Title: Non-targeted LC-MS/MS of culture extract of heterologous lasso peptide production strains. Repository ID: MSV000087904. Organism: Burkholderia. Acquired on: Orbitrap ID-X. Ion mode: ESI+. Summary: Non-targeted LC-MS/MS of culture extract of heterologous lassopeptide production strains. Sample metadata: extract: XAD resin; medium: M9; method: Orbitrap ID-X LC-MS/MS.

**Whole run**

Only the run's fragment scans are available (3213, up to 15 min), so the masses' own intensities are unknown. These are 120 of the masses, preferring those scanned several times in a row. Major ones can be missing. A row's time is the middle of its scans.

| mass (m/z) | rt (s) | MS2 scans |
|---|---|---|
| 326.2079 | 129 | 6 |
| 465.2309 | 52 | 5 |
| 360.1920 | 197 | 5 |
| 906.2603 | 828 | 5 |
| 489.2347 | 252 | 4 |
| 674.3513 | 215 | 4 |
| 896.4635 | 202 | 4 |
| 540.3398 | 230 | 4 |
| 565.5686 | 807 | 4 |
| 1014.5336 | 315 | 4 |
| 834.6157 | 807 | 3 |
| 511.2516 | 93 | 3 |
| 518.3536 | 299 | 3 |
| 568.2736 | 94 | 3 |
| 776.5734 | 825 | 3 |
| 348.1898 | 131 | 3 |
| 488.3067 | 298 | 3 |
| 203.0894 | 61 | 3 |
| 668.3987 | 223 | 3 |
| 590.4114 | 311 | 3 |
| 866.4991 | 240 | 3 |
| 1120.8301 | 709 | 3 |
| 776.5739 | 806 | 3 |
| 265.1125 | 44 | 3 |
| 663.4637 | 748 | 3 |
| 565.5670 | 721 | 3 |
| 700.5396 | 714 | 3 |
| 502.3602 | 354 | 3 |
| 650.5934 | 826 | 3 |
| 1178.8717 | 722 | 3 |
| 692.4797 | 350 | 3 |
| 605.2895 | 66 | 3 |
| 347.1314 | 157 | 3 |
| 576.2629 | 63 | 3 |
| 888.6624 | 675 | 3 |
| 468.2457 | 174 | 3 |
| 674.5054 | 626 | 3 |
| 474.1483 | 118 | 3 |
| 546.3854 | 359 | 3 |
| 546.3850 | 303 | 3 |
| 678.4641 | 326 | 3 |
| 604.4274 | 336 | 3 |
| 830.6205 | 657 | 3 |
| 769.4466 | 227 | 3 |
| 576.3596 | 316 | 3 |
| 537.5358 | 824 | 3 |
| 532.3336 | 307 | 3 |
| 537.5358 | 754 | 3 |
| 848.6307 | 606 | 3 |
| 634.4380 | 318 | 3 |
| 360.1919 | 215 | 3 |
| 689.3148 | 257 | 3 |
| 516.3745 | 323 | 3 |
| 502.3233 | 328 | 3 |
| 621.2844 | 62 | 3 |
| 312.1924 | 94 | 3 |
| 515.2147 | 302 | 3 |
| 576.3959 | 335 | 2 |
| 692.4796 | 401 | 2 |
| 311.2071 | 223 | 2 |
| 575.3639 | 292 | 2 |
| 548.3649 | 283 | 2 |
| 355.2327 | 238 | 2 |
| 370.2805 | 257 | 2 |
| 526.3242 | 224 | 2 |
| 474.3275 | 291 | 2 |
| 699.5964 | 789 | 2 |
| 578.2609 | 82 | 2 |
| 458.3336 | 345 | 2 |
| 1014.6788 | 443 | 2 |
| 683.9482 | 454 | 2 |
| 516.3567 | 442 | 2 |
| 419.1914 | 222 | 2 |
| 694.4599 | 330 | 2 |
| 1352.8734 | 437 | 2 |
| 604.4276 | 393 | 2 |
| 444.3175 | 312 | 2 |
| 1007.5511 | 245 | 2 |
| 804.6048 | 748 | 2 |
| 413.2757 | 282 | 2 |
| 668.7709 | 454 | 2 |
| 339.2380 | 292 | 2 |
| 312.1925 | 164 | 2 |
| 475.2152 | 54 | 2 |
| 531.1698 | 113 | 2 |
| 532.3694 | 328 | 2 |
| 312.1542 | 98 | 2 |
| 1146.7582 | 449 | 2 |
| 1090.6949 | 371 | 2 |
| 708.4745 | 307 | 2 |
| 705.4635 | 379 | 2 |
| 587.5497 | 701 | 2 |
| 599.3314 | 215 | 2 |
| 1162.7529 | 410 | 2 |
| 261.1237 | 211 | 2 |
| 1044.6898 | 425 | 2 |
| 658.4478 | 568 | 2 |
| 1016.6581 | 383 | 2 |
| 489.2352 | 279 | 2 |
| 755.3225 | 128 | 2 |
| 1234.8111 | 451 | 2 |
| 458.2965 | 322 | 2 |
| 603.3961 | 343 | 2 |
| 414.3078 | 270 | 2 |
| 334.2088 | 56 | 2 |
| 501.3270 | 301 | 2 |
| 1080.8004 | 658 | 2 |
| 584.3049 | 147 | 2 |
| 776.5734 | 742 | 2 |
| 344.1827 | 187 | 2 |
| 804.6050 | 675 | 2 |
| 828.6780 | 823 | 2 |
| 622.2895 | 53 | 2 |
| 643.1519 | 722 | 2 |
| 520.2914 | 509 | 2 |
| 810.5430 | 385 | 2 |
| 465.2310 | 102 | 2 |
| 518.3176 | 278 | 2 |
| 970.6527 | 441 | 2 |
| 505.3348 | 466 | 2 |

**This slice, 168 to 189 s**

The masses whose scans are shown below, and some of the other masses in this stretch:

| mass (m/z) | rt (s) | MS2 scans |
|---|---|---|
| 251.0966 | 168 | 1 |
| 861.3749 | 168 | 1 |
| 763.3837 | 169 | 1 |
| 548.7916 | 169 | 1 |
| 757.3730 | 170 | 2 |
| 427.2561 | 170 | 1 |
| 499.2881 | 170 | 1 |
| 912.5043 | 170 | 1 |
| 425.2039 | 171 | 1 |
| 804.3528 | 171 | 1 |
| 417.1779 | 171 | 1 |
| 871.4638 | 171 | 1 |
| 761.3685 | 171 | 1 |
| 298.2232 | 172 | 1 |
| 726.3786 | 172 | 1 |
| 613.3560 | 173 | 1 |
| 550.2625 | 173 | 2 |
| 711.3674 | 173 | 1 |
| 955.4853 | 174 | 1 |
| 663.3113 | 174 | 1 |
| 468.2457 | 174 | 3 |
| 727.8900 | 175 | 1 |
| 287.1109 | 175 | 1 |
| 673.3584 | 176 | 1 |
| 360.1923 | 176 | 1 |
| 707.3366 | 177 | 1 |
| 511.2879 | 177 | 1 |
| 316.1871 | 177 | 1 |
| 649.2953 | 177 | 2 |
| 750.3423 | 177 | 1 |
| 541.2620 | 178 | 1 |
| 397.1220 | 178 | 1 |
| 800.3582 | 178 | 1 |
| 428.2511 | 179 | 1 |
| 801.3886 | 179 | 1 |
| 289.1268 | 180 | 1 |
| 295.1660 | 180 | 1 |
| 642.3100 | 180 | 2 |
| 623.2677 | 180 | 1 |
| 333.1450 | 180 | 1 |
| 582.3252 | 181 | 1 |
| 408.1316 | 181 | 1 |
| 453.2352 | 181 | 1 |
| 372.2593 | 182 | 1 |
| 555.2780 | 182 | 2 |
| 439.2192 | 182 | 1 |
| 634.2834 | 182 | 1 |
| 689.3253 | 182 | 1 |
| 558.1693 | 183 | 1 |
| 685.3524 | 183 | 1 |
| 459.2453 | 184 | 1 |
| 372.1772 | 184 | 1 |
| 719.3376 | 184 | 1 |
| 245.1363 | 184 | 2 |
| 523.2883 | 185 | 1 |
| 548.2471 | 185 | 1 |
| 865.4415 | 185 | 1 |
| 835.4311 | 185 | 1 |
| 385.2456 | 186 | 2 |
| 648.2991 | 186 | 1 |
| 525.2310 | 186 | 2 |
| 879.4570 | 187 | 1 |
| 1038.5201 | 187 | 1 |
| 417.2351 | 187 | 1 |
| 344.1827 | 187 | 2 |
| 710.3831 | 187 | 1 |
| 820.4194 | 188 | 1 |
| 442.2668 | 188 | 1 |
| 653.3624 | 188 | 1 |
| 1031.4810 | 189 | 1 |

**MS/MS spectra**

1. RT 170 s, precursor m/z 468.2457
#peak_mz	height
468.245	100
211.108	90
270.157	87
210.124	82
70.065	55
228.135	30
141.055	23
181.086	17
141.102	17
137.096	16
Best ion formula, uncertain: C21H34N5O7+. (p = 0.78).
Peaks:
- m/z 468.245 precursor
- m/z 270.157 C11H20N5O3+
- m/z 228.135 C10H18N3O3+
- m/z 211.108 C10H15N2O3+
- m/z 210.124 C10H16N3O2+
- m/z 181.086 C10H13O3+
- m/z 141.102 C7H13N2O+
- m/z 141.055 C7H9O3+
- m/z 137.096 C9H13O+
- m/z 70.065 C4H8N+

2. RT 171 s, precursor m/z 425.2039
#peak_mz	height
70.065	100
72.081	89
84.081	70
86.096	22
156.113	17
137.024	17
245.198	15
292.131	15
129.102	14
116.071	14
C19H29N4O7+; most likely C19H28N4O7 as [M+H]+. No structure assigned. A better scan would help confirm this. (p = 0.91).
Peaks:
- m/z 156.113 C7H14N3O+
- m/z 137.024 C7H5O3+
- m/z 129.102 C6H13N2O+
- m/z 116.071 C5H10NO2+
- m/z 86.096 C5H12N+
- m/z 84.081 C5H10N+
- m/z 72.081 C4H10N+
- m/z 70.065 C4H8N+

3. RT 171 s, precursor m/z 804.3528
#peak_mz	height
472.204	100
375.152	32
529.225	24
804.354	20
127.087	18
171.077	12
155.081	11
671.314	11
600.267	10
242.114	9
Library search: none. No formula scored well. Fragments with one fitting formula: 171.077 C7H11N2O3+, 155.081 C7H11N2O2+, 127.087 C6H11N2O+.

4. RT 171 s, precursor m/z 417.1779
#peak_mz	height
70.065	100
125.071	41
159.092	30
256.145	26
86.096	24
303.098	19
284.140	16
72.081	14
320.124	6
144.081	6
[M+H]+ of C20H24N4O6; probably O=C(O)CC(NC(=O)C(Cc1c[nH]c2ccccc12)NC(=O)C1CCCN1)C(=O)O or a near isomer. (p = 0.72).
Peaks:
- m/z 320.124 C15H18N3O5+
- m/z 303.098 C15H15N2O5+
- m/z 284.140 C16H18N3O2+
- m/z 256.145 C15H18N3O+
- m/z 159.092 C10H11N2+
- m/z 144.081 C10H10N+
- m/z 125.071 C6H9N2O+
- m/z 86.096 C5H12N+
- m/z 72.081 C4H10N+
- m/z 70.065 C4H8N+

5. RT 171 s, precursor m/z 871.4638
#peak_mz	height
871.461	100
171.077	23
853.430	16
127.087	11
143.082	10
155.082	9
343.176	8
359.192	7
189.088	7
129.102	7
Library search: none. No formula scored well. Fragments with one fitting formula: 171.077 C7H11N2O3+, 155.082 C7H11N2O2+, 143.082 C6H11N2O2+, 129.102 C6H13N2O+, 127.087 C6H11N2O+.

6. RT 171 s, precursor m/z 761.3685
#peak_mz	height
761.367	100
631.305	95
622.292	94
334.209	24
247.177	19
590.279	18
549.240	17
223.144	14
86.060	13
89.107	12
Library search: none. No formula scored well. Fragments with one fitting formula: 89.107 C4H13N2+, 86.060 C4H8NO+.

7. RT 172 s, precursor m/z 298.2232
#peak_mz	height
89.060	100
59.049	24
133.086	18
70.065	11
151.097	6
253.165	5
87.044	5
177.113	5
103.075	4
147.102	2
Best ion formula, uncertain: C13H32NO6+. (p = 0.61).
Peaks:
- m/z 253.165 C11H25O6+
- m/z 151.097 C6H15O4+
- m/z 89.060 C4H9O2+
- m/z 87.044 C4H7O2+
- m/z 59.049 C3H7O+

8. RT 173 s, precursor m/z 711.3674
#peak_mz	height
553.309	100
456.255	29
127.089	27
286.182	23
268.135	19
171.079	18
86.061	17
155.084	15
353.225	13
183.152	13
Best ion formula, uncertain: C31H51N8O11+. A better scan would help confirm this. (p = 0.68).
Peaks:
- m/z 353.225 C11H29N8O5+

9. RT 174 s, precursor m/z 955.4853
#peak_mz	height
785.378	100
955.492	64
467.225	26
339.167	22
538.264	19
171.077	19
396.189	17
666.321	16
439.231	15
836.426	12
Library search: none. No formula scored well. Fragments with one fitting formula: 171.077 C7H11N2O3+.

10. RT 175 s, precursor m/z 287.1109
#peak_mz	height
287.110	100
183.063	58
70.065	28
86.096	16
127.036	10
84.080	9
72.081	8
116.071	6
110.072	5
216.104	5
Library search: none. No formula scored well. Fragments with one fitting formula: 116.071 C5H10NO2+, 110.072 C5H8N3+, 86.096 C5H12N+, 84.080 C5H10N+, 72.081 C4H10N+, 70.065 C4H8N+. Commonly read as 86.096 (leucine or isoleucine immonium), 84.080 (lysine or pipecolate immonium), 70.065 (proline immonium), though other structures fit.

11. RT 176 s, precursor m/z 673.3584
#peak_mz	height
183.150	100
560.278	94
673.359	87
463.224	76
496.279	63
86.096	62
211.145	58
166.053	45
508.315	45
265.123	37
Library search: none. No formula scored well. Fragments with one fitting formula: 86.096 C5H12N+. Commonly read as 86.096 (leucine or isoleucine immonium), though other structures fit.

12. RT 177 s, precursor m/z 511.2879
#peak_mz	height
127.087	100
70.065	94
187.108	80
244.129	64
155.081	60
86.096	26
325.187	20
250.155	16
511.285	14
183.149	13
Best ion formula, uncertain: C23H39N6O7+. (p = 0.58).
Peaks:
- m/z 511.285 precursor
- m/z 325.187 C15H25N4O4+
- m/z 250.155 C13H20N3O2+
- m/z 244.129 C10H18N3O4+
- m/z 187.108 C8H15N2O3+
- m/z 183.149 C10H19N2O+
- m/z 155.081 C7H11N2O2+
- m/z 127.087 C6H11N2O+
- m/z 86.096 C5H12N+
- m/z 70.065 C4H8N+
Possible structures for C23H38N6O7 [M+H]+ (probability):
- CC(C)CC(NC(=O)C1CCCN1C(=O)CN)C(=O)NCC(=O)N1CCCC1C(=O)NC(C)C(=O)O (in silico): 0.10
- not listed: 0.90

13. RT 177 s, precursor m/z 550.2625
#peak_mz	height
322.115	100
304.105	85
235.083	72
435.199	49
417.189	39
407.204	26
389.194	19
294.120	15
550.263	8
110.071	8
C24H36N7O8+; most likely C24H35N7O8 as [M+H]+. No structure assigned. (p = 0.85). Likely class: Polypeptides.
Peaks:
- m/z 550.263 precursor
- m/z 435.199 C19H27N6O6+
- m/z 417.189 C19H25N6O5+
- m/z 407.204 C18H27N6O5+
- m/z 389.194 C18H25N6O4+
- m/z 322.115 C13H16N5O5+
- m/z 304.105 C13H14N5O4+
- m/z 294.120 C12H16N5O4+
- m/z 235.083 C10H11N4O3+
- m/z 110.071 C5H8N3+

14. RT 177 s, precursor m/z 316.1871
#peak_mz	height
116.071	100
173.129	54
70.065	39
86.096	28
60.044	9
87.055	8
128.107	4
C14H26N3O5+; most likely C14H25N3O5 as [M+H]+. No structure assigned. (p = 1.00). Likely class: Carboxylic acids and derivatives.
Peaks:
- m/z 173.129 C8H17N2O2+
- m/z 128.107 C7H14NO+
- m/z 116.071 C5H10NO2+
- m/z 87.055 C3H7N2O+
- m/z 86.096 C5H12N+
- m/z 70.065 C4H8N+
- m/z 60.044 C2H6NO+
Possible structures for C14H25N3O5 [M+H]+ (probability):
- Ser-Ile-Pro, CCC(C)C(NC(=O)C(N)CO)C(=O)N1CCCC1C(=O)O: 0.22
- Ser-Leu-Pro, CC(C)CC(NC(=O)C(N)CO)C(=O)N1CCCC1C(=O)O: 0.17
- not listed: 0.61

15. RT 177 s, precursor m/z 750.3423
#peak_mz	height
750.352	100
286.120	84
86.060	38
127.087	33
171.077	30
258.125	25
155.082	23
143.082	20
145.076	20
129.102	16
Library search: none. Ranked ion formulas (unconfirmed): C34H53N3NaO14+, score 0.37. Fragments with one fitting formula: 171.077 C7H11N2O3+, 155.082 C7H11N2O2+, 145.076 C9H9N2+, 143.082 C6H11N2O2+, 129.102 C6H13N2O+, 127.087 C6H11N2O+, 86.060 C4H8NO+.

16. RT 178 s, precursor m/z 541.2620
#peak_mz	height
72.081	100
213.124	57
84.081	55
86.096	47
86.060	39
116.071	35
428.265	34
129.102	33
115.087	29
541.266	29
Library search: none. No formula scored well. Fragments with one fitting formula: 129.102 C6H13N2O+, 116.071 C5H10NO2+, 115.087 C5H11N2O+, 86.096 C5H12N+, 86.060 C4H8NO+, 84.081 C5H10N+, 72.081 C4H10N+. Commonly read as 86.096 (leucine or isoleucine immonium), 84.081 (lysine or pipecolate immonium), though other structures fit.

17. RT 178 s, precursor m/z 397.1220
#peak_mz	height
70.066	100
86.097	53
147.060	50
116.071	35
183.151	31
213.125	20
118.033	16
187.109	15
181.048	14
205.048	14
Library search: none. No formula scored well. Fragments with one fitting formula: 86.097 C5H12N+, 70.066 C4H8N+. Commonly read as 86.097 (leucine or isoleucine immonium), 70.066 (proline immonium), though other structures fit.

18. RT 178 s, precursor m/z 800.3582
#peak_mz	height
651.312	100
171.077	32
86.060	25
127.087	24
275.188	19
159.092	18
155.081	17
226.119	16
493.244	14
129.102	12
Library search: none. No formula scored well. Fragments with one fitting formula: 171.077 C7H11N2O3+, 159.092 C10H11N2+, 155.081 C7H11N2O2+, 129.102 C6H13N2O+, 127.087 C6H11N2O+, 86.060 C4H8NO+. Commonly read as 159.092 (tryptophan immonium), though other structures fit.

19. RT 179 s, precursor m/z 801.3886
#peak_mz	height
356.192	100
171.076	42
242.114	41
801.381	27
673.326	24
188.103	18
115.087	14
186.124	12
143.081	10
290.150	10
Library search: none. No formula scored well. Fragments with one fitting formula: 171.076 C7H11N2O3+, 143.081 C6H11N2O2+, 115.087 C5H11N2O+.

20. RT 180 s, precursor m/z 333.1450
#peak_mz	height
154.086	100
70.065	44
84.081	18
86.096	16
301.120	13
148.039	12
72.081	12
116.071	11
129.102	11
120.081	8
C17H21N2O5+; most likely C17H20N2O5 as [M+H]+. No structure assigned. (p = 0.78).
Peaks:
- m/z 154.086 C8H12NO2+
- m/z 148.039 C8H6NO2+
- m/z 129.102 C6H13N2O+
- m/z 120.081 C8H10N+
- m/z 116.071 C5H10NO2+
- m/z 86.096 C5H12N+
- m/z 84.081 C5H10N+
- m/z 72.081 C4H10N+
- m/z 70.065 C4H8N+

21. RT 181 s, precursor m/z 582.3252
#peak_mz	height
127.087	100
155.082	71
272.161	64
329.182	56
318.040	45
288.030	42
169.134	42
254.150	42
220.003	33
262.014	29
C26H44N7O8+; most likely C26H43N7O8 as [M+H]+. No structure assigned. A better scan would help confirm this. (p = 0.86).
Peaks:
- m/z 329.182 C14H25N4O5+
- m/z 254.150 C12H20N3O3+
- m/z 169.134 C9H17N2O+
- m/z 155.082 C7H11N2O2+
- m/z 127.087 C6H11N2O+

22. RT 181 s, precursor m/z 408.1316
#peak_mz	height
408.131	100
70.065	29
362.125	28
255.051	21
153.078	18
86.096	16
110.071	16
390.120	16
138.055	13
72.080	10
Best ion formula, uncertain: C20H18N5O5+. (p = 0.54).
Peaks:
- m/z 408.131 precursor
- m/z 390.120 C20H16N5O4+
- m/z 362.125 C19H16N5O3+
- m/z 255.051 C12H7N4O3+
- m/z 138.055 C7H8NO2+
- m/z 110.071 C5H8N3+
- m/z 72.080 C4H10N+
- m/z 70.065 C4H8N+

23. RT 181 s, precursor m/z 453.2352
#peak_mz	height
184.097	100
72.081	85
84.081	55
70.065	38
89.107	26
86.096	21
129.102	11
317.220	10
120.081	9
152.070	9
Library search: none. Ranked ion formulas (unconfirmed): C21H33N4O7+, score 0.43. Fragments with one fitting formula: 152.070 C8H10NO2+, 129.102 C6H13N2O+, 120.081 C8H10N+, 89.107 C4H13N2+, 86.096 C5H12N+, 84.081 C5H10N+, 72.081 C4H10N+, 70.065 C4H8N+. Commonly read as 86.096 (leucine or isoleucine immonium), 84.081 (lysine or pipecolate immonium), 70.065 (proline immonium), though other structures fit.

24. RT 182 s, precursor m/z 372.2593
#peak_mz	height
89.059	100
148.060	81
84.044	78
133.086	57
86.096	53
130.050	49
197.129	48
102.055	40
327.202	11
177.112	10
The ion is C16H38NO8+. A better scan would help confirm this. (p = 0.94).
Peaks:
- m/z 327.202 C14H31O8+
- m/z 89.059 C4H9O2+

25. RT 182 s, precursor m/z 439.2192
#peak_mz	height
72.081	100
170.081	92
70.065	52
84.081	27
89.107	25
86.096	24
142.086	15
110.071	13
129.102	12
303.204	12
Best ion formula, uncertain: C20H31N4O7+. This ion alone may not settle the call. (p = 0.57).
Peaks:
- m/z 170.081 C8H12NO3+
- m/z 142.086 C7H12NO2+
- m/z 129.102 C6H13N2O+
- m/z 110.071 C5H8N3+
- m/z 89.107 C4H13N2+
- m/z 86.096 C5H12N+
- m/z 84.081 C5H10N+
- m/z 72.081 C4H10N+
- m/z 70.065 C4H8N+

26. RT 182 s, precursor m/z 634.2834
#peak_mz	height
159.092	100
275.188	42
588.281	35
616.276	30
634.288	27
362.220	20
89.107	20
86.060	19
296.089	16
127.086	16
C28H40N7O10+; most likely C28H39N7O10 as [M+H]+. No structure assigned. (p = 0.80).
Peaks:
- m/z 634.288 precursor
- m/z 362.220 C20H30N2O4+•
- m/z 296.089 C13H10N7O2+
- m/z 159.092 C10H11N2+
- m/z 127.086 C6H11N2O+
- m/z 89.107 C4H13N2+
- m/z 86.060 C4H8NO+

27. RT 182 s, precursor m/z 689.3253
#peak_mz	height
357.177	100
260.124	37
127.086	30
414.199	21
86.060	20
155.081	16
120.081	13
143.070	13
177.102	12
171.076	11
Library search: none. Ranked ion formulas (unconfirmed): C30H49N4O14+, score 0.08. Fragments with one fitting formula: 171.076 C7H11N2O3+, 155.081 C7H11N2O2+, 143.070 C7H11O3+, 127.086 C6H11N2O+, 120.081 C8H10N+, 86.060 C4H8NO+.

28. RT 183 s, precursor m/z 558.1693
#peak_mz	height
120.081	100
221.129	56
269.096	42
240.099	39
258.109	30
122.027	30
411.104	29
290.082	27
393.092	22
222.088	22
C22H32N5O8S2+; most likely C22H31N5O8S2 as [M+H]+. No structure assigned. (p = 0.76).
Peaks:
- m/z 411.104 C18H23N2O5S2+
- m/z 240.099 C10H14N3O4+
- m/z 222.088 C10H12N3O3+
- m/z 221.129 C12H17N2O2+
- m/z 122.027 C3H8NO2S+
- m/z 120.081 C8H10N+
Possible structures for C22H31N5O8S2 [M+H]+ (probability):
- CC(O)C1NC(=O)C(CO)NC(=O)C(N)CSSCC(C(=O)O)NC(=O)C(Cc2ccccc2)NC1=O (in silico): 0.10
- not listed: 0.90

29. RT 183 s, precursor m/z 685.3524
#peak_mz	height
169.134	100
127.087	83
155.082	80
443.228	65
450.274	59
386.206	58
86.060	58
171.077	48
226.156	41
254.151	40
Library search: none. No formula scored well. Fragments with one fitting formula: 171.077 C7H11N2O3+, 169.134 C9H17N2O+, 155.082 C7H11N2O2+, 127.087 C6H11N2O+, 86.060 C4H8NO+.

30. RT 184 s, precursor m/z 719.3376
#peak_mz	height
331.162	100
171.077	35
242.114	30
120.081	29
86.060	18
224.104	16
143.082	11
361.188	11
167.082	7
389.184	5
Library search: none. No formula scored well. Fragments with one fitting formula: 171.077 C7H11N2O3+, 167.082 C8H11N2O2+, 143.082 C6H11N2O2+, 120.081 C8H10N+, 86.060 C4H8NO+. Commonly read as 120.081 (phenylalanine immonium), though other structures fit.

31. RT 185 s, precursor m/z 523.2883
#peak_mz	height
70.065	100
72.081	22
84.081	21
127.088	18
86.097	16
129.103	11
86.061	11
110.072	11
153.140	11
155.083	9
Best ion formula, uncertain: C24H39N6O7+. This ion alone may not settle the call. (p = 0.89).
Peaks:
- m/z 129.103 C6H13N2O+
- m/z 127.088 C6H11N2O+
- m/z 110.072 C5H8N3+
- m/z 86.097 C5H12N+
- m/z 86.061 C4H8NO+
- m/z 84.081 C5H10N+
- m/z 72.081 C4H10N+
- m/z 70.065 C4H8N+

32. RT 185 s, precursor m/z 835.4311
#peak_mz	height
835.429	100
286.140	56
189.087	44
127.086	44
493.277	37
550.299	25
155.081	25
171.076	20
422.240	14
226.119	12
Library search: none. No formula scored well. Fragments with one fitting formula: 171.076 C7H11N2O3+, 155.081 C7H11N2O2+, 127.086 C6H11N2O+.

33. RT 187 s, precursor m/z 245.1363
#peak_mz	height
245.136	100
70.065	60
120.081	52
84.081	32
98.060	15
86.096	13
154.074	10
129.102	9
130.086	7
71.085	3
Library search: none. Ranked ion formulas (unconfirmed): C8H17N6O3+, score 0.20. Neutral losses: C3H9NO2 to 154.074. Fragments with one fitting formula: 129.102 C6H13N2O+, 120.081 C8H10N+, 98.060 C5H8NO+, 86.096 C5H12N+, 84.081 C5H10N+, 71.085 C5H11+, 70.065 C4H8N+. Commonly read as 120.081 (phenylalanine immonium), 86.096 (leucine or isoleucine immonium), 84.081 (lysine or pipecolate immonium), though other structures fit.

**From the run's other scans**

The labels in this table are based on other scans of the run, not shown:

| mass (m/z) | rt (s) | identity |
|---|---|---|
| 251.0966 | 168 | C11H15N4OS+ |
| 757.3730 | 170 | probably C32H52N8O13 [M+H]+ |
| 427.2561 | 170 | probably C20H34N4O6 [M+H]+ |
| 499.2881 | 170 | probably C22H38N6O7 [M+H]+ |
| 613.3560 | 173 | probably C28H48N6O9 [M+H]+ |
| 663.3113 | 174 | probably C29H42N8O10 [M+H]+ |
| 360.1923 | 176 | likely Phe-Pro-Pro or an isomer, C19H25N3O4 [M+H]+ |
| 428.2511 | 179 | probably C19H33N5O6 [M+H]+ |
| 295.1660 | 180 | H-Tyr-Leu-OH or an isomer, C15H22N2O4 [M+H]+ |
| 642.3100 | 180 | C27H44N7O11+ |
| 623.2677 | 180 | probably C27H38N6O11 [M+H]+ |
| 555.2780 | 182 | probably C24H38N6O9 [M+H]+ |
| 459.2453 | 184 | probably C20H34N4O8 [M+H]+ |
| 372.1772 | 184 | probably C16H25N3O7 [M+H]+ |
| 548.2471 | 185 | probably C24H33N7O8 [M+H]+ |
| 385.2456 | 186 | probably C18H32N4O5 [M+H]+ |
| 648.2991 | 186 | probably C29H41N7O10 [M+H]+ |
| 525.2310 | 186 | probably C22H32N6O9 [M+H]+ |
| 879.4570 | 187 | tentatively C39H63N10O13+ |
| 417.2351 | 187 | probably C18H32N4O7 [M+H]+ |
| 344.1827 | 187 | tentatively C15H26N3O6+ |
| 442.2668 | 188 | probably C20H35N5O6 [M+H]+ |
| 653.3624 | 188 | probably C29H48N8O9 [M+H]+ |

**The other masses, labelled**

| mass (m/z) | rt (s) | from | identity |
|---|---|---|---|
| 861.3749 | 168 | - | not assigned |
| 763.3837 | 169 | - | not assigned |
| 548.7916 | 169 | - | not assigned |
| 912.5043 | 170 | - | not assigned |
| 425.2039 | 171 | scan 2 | probably C19H28N4O7 [M+H]+ |
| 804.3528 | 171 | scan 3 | not assigned |
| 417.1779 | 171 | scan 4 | likely O=C(O)CC(NC(=O)C(Cc1c[nH]c2ccccc12)NC(=O)C1CCCN1)C(=O)O or an isomer, C20H24N4O6 [M+H]+ |
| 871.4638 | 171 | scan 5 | not assigned |
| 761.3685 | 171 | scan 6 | not assigned |
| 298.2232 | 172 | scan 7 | tentatively C13H32NO6+ |
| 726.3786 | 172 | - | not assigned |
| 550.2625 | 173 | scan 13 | probably C24H35N7O8 [M+H]+ |
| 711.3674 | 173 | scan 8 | tentatively C31H51N8O11+ |
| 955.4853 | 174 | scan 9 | not assigned |
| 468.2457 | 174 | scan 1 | tentatively C21H34N5O7+ |
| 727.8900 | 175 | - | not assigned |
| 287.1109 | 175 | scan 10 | not assigned |
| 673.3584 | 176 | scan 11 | not assigned |
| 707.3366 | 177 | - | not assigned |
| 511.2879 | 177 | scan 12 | tentatively C23H39N6O7+ |
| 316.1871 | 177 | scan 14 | probably C14H25N3O5 [M+H]+ |
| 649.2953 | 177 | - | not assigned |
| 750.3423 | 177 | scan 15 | not assigned |
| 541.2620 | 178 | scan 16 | not assigned |
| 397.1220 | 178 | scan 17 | not assigned |
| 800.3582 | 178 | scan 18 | not assigned |
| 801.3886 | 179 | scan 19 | not assigned |
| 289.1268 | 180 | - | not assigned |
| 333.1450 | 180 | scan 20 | probably C17H20N2O5 [M+H]+ |
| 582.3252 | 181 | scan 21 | probably C26H43N7O8 [M+H]+ |
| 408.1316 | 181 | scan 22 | tentatively C20H18N5O5+ |
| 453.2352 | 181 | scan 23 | not assigned |
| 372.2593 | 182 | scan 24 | probably C16H38NO8+ |
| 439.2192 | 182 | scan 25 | tentatively C20H31N4O7+ |
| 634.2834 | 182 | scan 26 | probably C28H39N7O10 [M+H]+ |
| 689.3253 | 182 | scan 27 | not assigned |
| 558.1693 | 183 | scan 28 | probably C22H31N5O8S2 [M+H]+ |
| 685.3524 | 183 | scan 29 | not assigned |
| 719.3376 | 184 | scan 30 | not assigned |
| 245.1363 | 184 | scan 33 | not assigned |
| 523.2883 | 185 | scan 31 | tentatively C24H39N6O7+ |
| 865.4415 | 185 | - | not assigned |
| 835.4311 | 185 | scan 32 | not assigned |
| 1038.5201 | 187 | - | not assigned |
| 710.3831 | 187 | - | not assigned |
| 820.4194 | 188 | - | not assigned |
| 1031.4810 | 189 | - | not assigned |